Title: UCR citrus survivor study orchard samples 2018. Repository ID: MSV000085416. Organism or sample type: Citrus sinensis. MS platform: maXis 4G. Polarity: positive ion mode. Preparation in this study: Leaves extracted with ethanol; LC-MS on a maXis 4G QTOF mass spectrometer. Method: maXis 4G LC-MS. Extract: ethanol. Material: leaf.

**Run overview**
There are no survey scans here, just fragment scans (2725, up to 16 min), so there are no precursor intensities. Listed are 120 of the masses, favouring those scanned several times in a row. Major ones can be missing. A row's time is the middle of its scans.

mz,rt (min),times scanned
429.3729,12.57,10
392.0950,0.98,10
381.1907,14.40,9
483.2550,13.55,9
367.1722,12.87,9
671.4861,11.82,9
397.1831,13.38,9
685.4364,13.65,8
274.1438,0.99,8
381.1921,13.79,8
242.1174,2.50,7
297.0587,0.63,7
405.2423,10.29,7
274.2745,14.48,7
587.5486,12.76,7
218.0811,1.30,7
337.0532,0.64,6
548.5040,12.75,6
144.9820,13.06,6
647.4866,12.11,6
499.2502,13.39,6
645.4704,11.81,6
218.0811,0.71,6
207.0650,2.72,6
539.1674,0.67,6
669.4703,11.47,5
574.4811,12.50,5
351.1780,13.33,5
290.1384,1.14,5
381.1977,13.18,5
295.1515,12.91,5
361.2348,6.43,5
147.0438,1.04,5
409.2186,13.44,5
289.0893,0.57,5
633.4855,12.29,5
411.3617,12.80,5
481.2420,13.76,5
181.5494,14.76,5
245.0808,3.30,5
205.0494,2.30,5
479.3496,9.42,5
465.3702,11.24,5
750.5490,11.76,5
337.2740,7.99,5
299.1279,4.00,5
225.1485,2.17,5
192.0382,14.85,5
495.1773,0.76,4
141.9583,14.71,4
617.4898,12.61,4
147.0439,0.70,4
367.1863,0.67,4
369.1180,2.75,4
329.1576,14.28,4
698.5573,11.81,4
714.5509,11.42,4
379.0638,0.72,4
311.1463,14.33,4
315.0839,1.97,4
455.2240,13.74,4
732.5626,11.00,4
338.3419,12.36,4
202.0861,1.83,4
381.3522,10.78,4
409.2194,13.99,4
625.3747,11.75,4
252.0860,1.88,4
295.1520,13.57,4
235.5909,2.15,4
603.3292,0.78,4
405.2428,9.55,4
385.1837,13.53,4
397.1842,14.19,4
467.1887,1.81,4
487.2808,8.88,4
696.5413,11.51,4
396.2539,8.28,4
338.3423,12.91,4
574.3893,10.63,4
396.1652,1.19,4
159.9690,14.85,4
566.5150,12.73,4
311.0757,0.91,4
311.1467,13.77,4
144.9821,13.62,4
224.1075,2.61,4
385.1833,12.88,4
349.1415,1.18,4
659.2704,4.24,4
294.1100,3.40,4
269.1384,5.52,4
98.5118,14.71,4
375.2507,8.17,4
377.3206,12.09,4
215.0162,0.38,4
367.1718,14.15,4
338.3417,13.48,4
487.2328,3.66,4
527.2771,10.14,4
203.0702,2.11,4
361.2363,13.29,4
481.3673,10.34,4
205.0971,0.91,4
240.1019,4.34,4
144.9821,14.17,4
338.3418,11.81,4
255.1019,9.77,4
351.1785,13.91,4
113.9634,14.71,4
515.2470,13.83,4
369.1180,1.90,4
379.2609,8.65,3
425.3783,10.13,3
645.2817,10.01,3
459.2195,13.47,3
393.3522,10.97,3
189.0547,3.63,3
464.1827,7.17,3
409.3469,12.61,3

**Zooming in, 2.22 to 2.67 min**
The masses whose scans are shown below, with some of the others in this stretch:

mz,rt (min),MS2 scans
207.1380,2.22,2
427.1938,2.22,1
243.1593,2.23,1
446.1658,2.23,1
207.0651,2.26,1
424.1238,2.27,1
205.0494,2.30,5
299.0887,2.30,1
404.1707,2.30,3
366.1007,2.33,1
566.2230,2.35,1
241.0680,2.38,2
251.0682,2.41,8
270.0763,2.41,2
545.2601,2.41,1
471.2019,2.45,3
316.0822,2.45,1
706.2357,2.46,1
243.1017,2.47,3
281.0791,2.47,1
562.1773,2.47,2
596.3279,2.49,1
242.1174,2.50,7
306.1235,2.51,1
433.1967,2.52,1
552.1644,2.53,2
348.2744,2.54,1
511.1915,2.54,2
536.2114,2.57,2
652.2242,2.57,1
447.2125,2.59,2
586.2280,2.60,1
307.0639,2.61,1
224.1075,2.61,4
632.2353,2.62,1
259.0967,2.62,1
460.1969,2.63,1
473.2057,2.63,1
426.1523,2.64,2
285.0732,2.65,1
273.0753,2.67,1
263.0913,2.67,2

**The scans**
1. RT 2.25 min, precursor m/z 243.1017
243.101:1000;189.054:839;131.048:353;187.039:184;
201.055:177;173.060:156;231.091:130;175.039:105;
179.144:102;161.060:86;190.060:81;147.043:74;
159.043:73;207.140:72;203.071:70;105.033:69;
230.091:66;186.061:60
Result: The ion is C15H15O3+. (p = 1.00). Likely class: Coumarins and derivatives.
Chance of each structure: Auraptenol, C=C(C)C(O)Cc1c(OC)ccc2ccc(=O)oc12 as [M+H-H2O]+: 0.20; Meranzin, COc1ccc2ccc(=O)oc2c1CC(O)C(C)(C)O as [M+H-2H2O]+: 0.05; none of these: 0.75
Fragment ions: 105.033 = C7H5O+; 131.048 = C9H7O+; 159.043 = C10H7O2+; 161.060 = C10H9O2+; 173.060 = C11H9O2+; 175.039 = C10H7O3+; 187.039 = C11H7O3+; 189.054 = C11H9O3+; 201.055 = C12H9O3+; 203.071 = C12H11O3+; 243.101 = C15H15O3+ precursor

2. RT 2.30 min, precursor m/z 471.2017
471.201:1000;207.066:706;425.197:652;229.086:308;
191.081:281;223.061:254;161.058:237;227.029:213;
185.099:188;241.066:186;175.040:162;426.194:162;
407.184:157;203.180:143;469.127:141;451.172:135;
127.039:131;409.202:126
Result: Tentatively Limonin, CC1(C)OC2CC(=O)OCC23C1CC(=O)C1(C)C3CCC2(C)C(c3ccoc3)OC(=O)C3OC321 (C26H30O8, [M+H]+).

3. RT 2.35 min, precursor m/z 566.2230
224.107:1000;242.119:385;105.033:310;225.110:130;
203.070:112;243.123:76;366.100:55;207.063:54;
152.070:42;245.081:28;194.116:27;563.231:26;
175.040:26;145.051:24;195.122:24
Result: Ion C27H36NO12+, likely [M+H]+ of C27H35NO12; structure open. (p = 0.87).
Fragment ions: 105.033 = C7H5O+; 152.070 = C8H10NO2+; 203.070 = C12H11O3+; 224.107 = C15H14NO+

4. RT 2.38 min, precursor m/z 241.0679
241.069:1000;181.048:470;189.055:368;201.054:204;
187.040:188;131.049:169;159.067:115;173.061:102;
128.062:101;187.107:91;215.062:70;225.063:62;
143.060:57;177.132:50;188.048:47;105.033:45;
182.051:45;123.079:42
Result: Tentatively triacetin, CC(=O)OCC(COC(C)=O)OC(C)=O (C9H14O6, [M+Na]+).

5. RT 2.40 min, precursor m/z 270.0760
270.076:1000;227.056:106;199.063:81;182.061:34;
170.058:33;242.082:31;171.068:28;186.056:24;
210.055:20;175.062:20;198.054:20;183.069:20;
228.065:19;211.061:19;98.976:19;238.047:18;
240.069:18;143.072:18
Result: Ion C15H12NO4+, likely [M+H]+ of C15H11NO4; structure open. (p = 0.95).
Chance of each structure for C15H11NO4 [M+H]+: 2-methoxy-5-methyl-10H-acridine-1,4,9-trione, COC1=CC(=O)c2[nH]c3c(C)cccc3c(=O)c2C1=O: 0.08; COC1=CC(=O)c2c(c(=O)c3ccccc3n2C)C1=O (in silico): 0.05; none of these: 0.87
Fragment ions: 143.072 = C10H9N+•; 171.068 = C11H9NO+•; 175.062 = C10H9NO2+•; 198.054 = C12H8NO2+; 199.063 = C12H9NO2+•; 210.055 = C13H8NO2+; 227.056 = C13H9NO3+•; 228.065 = C13H10NO3+; 242.082 = C14H12NO3+; 270.076 = C15H12NO4+ precursor

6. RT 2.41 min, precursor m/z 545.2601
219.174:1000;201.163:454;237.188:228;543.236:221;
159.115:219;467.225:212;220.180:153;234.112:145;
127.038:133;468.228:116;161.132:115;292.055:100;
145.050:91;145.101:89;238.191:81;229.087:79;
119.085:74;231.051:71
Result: Ion formula probably C26H41O12+. (p = 0.87).
Fragment ions: 119.085 = C9H11+; 127.038 = C6H7O3+; 145.050 = C6H9O4+; 145.101 = C11H13+; 161.132 = C12H17+; 201.163 = C15H21+; 219.174 = C15H23O+; 231.051 = C9H11O7+; 467.225 = C24H35O9+

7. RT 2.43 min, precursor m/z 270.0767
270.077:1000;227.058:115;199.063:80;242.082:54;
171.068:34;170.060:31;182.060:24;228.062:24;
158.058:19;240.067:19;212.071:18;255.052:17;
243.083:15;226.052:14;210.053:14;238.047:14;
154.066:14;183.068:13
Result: Ion C15H12NO4+, likely [M+H]+ of C15H11NO4; structure open. (p = 0.98).
Chance of each structure for C15H11NO4 [M+H]+: 2-methoxy-5-methyl-10H-acridine-1,4,9-trione, COC1=CC(=O)c2[nH]c3c(C)cccc3c(=O)c2C1=O: 0.08; COC1=CC(=O)c2c(c(=O)c3ccccc3n2C)C1=O (in silico): 0.05; none of these: 0.87
Fragment ions: 154.066 = C11H8N+; 170.060 = C11H8NO+; 171.068 = C11H9NO+•; 182.060 = C12H8NO+; 183.068 = C12H9NO+•; 199.063 = C12H9NO2+•; 212.071 = C13H10NO2+; 227.058 = C13H9NO3+•; 242.082 = C14H12NO3+; 255.052 = C14H9NO4+•; 270.077 = C15H12NO4+ precursor

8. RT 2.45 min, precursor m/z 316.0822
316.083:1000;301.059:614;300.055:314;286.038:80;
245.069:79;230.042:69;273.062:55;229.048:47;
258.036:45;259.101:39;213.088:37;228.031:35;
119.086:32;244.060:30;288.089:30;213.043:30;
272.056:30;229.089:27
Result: Ion formula probably C16H14NO6+. This scan alone may not settle the call. (p = 0.80).
Fragment ions: 229.048 = C13H9O4+; 244.060 = C13H10NO4+; 245.069 = C13H11NO4+•; 272.056 = C14H10NO5+; 301.059 = C15H11NO6+•; 316.083 = C16H14NO6+ precursor

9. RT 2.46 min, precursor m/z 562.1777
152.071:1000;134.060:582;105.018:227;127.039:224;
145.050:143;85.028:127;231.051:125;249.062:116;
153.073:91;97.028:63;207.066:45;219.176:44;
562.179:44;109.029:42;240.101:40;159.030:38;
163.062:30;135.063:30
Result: The ion is C23H32NO15+. (p = 0.95).
Fragment ions: 85.028 = C4H5O2+; 97.028 = C5H5O2+; 105.018 = C3H5O4+; 109.029 = C6H5O2+; 127.039 = C6H7O3+; 134.060 = C8H8NO+; 145.050 = C6H9O4+; 152.071 = C8H10NO2+; 207.066 = C11H11O4+; 240.101 = C15H14NO2+; 249.062 = C12H11NO5+•; 562.179 = C23H32NO15+ precursor

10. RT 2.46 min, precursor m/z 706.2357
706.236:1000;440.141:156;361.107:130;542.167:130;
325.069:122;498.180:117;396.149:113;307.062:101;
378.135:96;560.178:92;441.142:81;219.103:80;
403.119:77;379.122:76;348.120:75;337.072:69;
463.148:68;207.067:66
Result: Ranked ion formulas (unconfirmed): C33H40NO16+, score 0.46. Neutral losses: C6H10O4 to 560.178.

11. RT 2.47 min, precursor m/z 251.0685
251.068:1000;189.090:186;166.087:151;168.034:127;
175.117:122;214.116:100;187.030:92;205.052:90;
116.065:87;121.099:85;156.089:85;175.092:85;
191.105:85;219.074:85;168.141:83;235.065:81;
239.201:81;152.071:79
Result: By mass alone: 152.071 C8H10NO2+.

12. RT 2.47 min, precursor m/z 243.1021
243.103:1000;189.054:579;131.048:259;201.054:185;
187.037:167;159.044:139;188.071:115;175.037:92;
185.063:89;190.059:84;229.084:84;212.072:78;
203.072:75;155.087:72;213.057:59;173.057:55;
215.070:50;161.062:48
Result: The ion is C15H15O3+. This scan alone may not settle the call.

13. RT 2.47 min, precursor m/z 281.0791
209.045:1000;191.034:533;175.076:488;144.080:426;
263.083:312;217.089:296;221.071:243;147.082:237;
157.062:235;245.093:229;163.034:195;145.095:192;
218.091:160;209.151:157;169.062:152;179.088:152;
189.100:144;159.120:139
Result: Ion formula probably C15H14NaO4+. This scan alone may not settle the call.

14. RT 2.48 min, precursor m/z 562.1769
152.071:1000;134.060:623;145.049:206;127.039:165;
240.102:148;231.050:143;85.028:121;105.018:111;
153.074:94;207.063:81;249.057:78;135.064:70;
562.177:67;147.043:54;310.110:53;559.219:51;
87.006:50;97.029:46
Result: Ion C23H32NO15+, likely [M+H]+ of C23H31NO15; structure open. (p = 0.92).
Fragment ions: 85.028 = C4H5O2+; 97.029 = C5H5O2+; 105.018 = C3H5O4+; 127.039 = C6H7O3+; 134.060 = C8H8NO+; 145.049 = C6H9O4+; 147.043 = C9H7O2+; 152.071 = C8H10NO2+; 231.050 = C9H11O7+; 240.102 = C15H14NO2+; 562.177 = C23H32NO15+ precursor

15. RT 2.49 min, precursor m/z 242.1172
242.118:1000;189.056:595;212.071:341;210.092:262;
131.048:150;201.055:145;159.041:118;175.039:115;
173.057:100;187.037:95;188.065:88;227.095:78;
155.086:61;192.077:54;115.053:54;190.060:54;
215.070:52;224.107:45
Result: The ion is C15H16NO2+.

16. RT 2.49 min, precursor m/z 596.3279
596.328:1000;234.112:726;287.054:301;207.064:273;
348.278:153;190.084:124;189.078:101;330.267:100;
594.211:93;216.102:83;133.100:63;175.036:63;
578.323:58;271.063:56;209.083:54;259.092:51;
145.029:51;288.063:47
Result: Ion formula probably C27H50NO13+. This scan alone may not settle the call. (p = 0.78).
Fragment ions: 133.100 = C10H13+; 145.029 = C9H5O2+; 189.078 = C11H11NO2+•; 207.064 = C11H11O4+; 216.102 = C13H14NO2+; 234.112 = C13H16NO3+; 287.054 = C15H11O6+; 596.328 = C27H50NO13+ precursor

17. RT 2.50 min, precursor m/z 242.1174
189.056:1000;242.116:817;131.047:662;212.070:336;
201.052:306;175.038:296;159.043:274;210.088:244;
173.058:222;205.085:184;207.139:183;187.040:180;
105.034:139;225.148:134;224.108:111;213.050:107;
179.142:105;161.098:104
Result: The ion is C15H16NO2+.

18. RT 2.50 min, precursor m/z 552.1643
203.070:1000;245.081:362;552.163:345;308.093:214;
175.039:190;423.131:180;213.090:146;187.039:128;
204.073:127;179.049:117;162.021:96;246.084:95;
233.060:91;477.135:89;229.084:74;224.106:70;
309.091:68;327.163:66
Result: Ion C24H30N3O10S+, likely [M+H]+ of C24H29N3O10S; structure open. (p = 0.87). Likely class: Carboxylic acids and derivatives.
Chance of each structure for C24H29N3O10S [M+H]+: CC1(C)Oc2ccc3ccc(=O)oc3c2C(SCC(NC(=O)CCC(N)C(=O)O)C(=O)NCC(=O)O)C1O (in silico): 0.16; none of these: 0.84
Fragment ions: 175.039 = C10H7O3+; 203.070 = C12H11O3+; 308.093 = C18H14NO4+; 477.135 = C22H25N2O8S+; 552.163 = C24H30N3O10S+ precursor

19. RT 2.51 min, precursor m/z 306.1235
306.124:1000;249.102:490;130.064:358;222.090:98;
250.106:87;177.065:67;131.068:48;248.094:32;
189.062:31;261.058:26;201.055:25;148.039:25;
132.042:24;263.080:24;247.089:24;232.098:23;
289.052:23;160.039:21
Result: Ion C18H16N3O2+, likely [M+H]+ of C18H15N3O2; structure open. (p = 0.86).
Fragment ions: 130.064 = C9H8N+; 148.039 = C8H6NO2+; 160.039 = C9H6NO2+; 177.065 = C9H9N2O2+; 222.090 = C15H12NO+; 249.102 = C16H13N2O+; 263.080 = C16H11N2O2+; 306.124 = C18H16N3O2+ precursor

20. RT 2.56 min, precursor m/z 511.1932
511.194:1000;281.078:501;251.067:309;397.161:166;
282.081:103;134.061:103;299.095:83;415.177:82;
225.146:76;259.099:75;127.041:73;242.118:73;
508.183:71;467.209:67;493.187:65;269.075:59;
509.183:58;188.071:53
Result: Ion formula probably C26H32NaO9+. This scan alone may not settle the call. (p = 0.82).
Chance of each structure for C26H32O9 [M+Na]+: Ichangin, CC(C)(O)C1CC(=O)C2(C)C(CCC3(C)C(c4ccoc4)OC(=O)C4OC432)C12COC(=O)CC2O: 0.21; CC1(C)OC(=O)CC(O)C2(C)C1CC(=O)C1(C)C2C(O)CC2(C)C(c3ccoc3)OC(=O)C3OC321: 0.08; none of these: 0.71
Fragment ions: 225.146 = C11H22NaO3+; 251.067 = C14H12NaO3+; 281.078 = C15H14NaO4+; 397.161 = C21H26NaO6+; 415.177 = C23H27O7+; 511.194 = C26H32NaO9+ precursor

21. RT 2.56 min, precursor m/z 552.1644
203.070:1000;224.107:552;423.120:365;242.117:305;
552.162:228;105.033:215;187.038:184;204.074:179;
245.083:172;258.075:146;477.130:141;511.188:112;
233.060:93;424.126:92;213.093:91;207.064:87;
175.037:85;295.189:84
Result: Ion formula probably C24H30N3O10S+. (p = 0.72).
Chance of each structure for C24H29N3O10S [M+H]+: CC1(C)Oc2ccc3ccc(=O)oc3c2C(SCC(NC(=O)CCC(N)C(=O)O)C(=O)NCC(=O)O)C1O (in silico): 0.12; none of these: 0.88
Fragment ions: 105.033 = C7H5O+; 203.070 = C12H11O3+; 207.064 = C11H11O4+; 423.120 = C19H23N2O7S+; 477.130 = C22H25N2O8S+; 552.162 = C24H30N3O10S+ precursor

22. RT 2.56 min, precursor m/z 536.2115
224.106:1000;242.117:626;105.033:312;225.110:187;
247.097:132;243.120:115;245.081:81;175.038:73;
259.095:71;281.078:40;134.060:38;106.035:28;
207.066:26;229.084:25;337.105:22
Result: Ion formula probably C26H34NO11+. (p = 0.68).
Fragment ions: 105.033 = C7H5O+; 175.038 = C10H7O3+; 224.106 = C15H14NO+; 242.117 = C15H16NO2+; 245.081 = C14H13O4+; 247.097 = C14H15O4+; 259.095 = C15H15O4+

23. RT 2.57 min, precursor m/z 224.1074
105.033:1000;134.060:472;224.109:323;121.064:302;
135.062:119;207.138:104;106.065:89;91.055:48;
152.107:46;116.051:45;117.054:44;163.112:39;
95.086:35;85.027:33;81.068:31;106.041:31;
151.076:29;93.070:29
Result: The ion is C15H14NO+. This scan alone may not settle the call. (p = 0.97).
Chance of each structure: Benzamide, N-[(2S)-2-hydroxy-2-phenylethyl]-, O=C(NCC(O)c1ccccc1)c1ccccc1 as [M+H-H2O]+: 0.16; 2,5-diphenyl-4,5-dihydro-1,3-oxazole, c1ccc(C2=NCC(c3ccccc3)O2)cc1 as [M+H]+: 0.06; none of these: 0.78
Fragment ions: 91.055 = C7H7+; 105.033 = C7H5O+; 106.065 = C7H8N+; 121.064 = C8H9O+; 134.060 = C8H8NO+

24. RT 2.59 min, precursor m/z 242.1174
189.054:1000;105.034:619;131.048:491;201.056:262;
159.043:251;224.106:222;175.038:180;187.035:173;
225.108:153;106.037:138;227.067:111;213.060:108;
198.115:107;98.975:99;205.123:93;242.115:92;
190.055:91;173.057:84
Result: The ion is C15H16NO2+. Some main peaks are unassigned, so the spectrum may be mixed.

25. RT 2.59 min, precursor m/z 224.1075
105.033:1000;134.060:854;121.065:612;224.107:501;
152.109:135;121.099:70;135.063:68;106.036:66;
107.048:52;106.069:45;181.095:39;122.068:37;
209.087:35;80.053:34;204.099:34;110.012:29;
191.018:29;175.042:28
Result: Ion C15H14NO+, likely [M+H]+ of C15H13NO; structure open. This scan alone may not settle the call. (p = 0.77).
Fragment ions: 105.033 = C7H5O+; 121.065 = C8H9O+; 134.060 = C8H8NO+; 224.107 = C15H14NO+ precursor

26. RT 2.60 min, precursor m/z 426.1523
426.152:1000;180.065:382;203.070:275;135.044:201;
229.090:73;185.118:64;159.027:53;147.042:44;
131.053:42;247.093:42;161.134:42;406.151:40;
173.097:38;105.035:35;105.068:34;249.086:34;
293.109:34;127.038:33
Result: Ion formula probably C21H25NNaO7+. This ion alone may not settle the call. (p = 0.66).
Fragment ions: 127.038 = C6H7O3+; 135.044 = C8H7O2+; 147.042 = C7H8NaO2+; 159.027 = C4H8NaO5+; 173.097 = C12H13O+; 180.065 = C9H10NO3+; 185.118 = C11H16NNa+•; 203.070 = C12H11O3+; 247.093 = C12H16NaO4+; 426.152 = C21H25NNaO7+ precursor

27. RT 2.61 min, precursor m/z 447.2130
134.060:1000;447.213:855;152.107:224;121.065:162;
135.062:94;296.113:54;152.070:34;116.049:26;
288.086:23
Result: Ion C23H31N2O7+, likely [M+H]+ of C23H30N2O7; structure open. (p = 0.98). Likely class: Benzene and substituted derivatives.
Chance of each structure for C23H30N2O7 [M+H]+: CNCCc1ccc(OC2OC(COC(=O)c3ccccc3NC)C(O)C(O)C2O)cc1 (in silico): 0.18; none of these: 0.82
Fragment ions: 121.065 = C8H9O+; 134.060 = C8H8NO+; 152.107 = C9H14NO+; 296.113 = C14H18NO6+; 447.213 = C23H31N2O7+ precursor

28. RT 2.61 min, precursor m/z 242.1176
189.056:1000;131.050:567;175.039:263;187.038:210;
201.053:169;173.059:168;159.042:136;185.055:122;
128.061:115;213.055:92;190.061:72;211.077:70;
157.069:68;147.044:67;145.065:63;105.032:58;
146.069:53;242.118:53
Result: The ion is C15H16NO2+.

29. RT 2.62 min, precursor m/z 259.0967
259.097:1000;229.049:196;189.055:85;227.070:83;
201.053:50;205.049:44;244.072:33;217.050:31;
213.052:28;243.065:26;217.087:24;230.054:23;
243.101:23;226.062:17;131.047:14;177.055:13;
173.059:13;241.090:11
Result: The ion is C15H15O4+. (p = 1.00). Likely class: Coumarins and derivatives.
Fragment ions: 173.059 = C11H9O2+; 177.055 = C10H9O3+; 189.055 = C11H9O3+; 205.049 = C11H9O4+; 217.050 = C12H9O4+; 217.087 = C13H13O3+; 227.070 = C14H11O3+; 229.049 = C13H9O4+; 243.065 = C14H11O4+; 244.072 = C14H12O4+•; 259.097 = C15H15O4+ precursor

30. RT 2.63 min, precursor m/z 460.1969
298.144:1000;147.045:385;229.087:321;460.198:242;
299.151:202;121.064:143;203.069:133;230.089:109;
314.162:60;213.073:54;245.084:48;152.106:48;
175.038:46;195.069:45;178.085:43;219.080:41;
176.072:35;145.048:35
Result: Ion C24H30NO8+, likely [M+H]+ of C24H29NO8; structure open. (p = 0.90).
Chance of each structure for C24H29NO8 [M+H]+: CN(CCc1ccc(OC2OC(CO)C(O)C(O)C2O)cc1)C(=O)C=Cc1ccc(O)cc1 (in silico): 0.10; none of these: 0.90
Fragment ions: 121.064 = C8H9O+; 147.045 = C9H7O2+; 152.106 = C9H14NO+; 178.085 = C10H12NO2+; 219.080 = C16H11O+; 229.087 = C17H11N+•; 298.144 = C18H20NO3+; 299.151 = C18H21NO3+•; 460.198 = C24H30NO8+ precursor

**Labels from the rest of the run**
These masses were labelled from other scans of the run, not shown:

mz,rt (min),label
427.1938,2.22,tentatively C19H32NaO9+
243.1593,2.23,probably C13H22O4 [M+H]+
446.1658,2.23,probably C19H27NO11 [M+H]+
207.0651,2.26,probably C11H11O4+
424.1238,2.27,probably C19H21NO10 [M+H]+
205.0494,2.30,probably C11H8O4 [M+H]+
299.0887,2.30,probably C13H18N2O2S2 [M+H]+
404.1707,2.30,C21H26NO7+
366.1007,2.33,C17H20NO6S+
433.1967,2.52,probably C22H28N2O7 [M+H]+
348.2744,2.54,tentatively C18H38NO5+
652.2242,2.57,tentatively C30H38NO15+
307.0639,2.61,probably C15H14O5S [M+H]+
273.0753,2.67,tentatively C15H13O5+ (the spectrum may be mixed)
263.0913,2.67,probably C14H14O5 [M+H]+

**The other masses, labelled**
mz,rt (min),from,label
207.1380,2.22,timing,probably [M+H-2H2O]+ of the molecule that gives 243.1593 (C13H22O4)
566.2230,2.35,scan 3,probably C27H35NO12 [M+H]+
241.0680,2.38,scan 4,"tentatively triacetin, C9H14O6 [M+Na]+"
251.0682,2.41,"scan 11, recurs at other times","not assigned (perhaps background, or a peak's tail)"
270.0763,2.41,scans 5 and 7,probably C15H11NO4 [M+H]+
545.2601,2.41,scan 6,tentatively C26H41O12+
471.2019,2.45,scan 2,"tentatively Limonin, C26H30O8 [M+H]+"
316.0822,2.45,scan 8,tentatively C16H14NO6+
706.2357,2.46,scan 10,not assigned
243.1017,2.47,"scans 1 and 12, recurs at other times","C15H15O3+ (perhaps background, or a peak's tail)"
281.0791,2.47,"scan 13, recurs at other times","tentatively C15H14NaO4+ (perhaps background, or a peak's tail)"
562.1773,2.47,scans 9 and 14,probably C23H31NO15 [M+H]+
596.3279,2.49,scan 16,tentatively C27H50NO13+
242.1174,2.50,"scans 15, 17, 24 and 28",probably C15H16NO2+
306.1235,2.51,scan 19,probably C18H15N3O2 [M+H]+
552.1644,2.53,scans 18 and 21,probably C24H29N3O10S [M+H]+
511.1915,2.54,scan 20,tentatively C26H32NaO9+
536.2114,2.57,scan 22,tentatively C26H34NO11+
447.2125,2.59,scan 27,probably C23H30N2O7 [M+H]+
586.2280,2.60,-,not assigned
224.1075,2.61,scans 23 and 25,probably C15H13NO [M+H]+
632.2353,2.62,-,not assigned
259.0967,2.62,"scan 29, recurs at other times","C15H15O4+ (perhaps background, or a peak's tail)"
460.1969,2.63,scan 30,probably C24H29NO8 [M+H]+
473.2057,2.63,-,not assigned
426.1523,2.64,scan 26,tentatively C21H25NNaO7+
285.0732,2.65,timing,probably [M+Na]+ of the molecule that gives 263.0913 (C14H14O5)

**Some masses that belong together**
- At 2.23 min, 2 masses probably come from one molecule, C13H22O4: 243.1593 [M+H]+ and 207.1380 [M+H-2H2O]+.
- At 2.67 min, 2 masses probably come from one molecule, C14H14O5: 263.0913 [M+H]+ and 285.0732 [M+Na]+.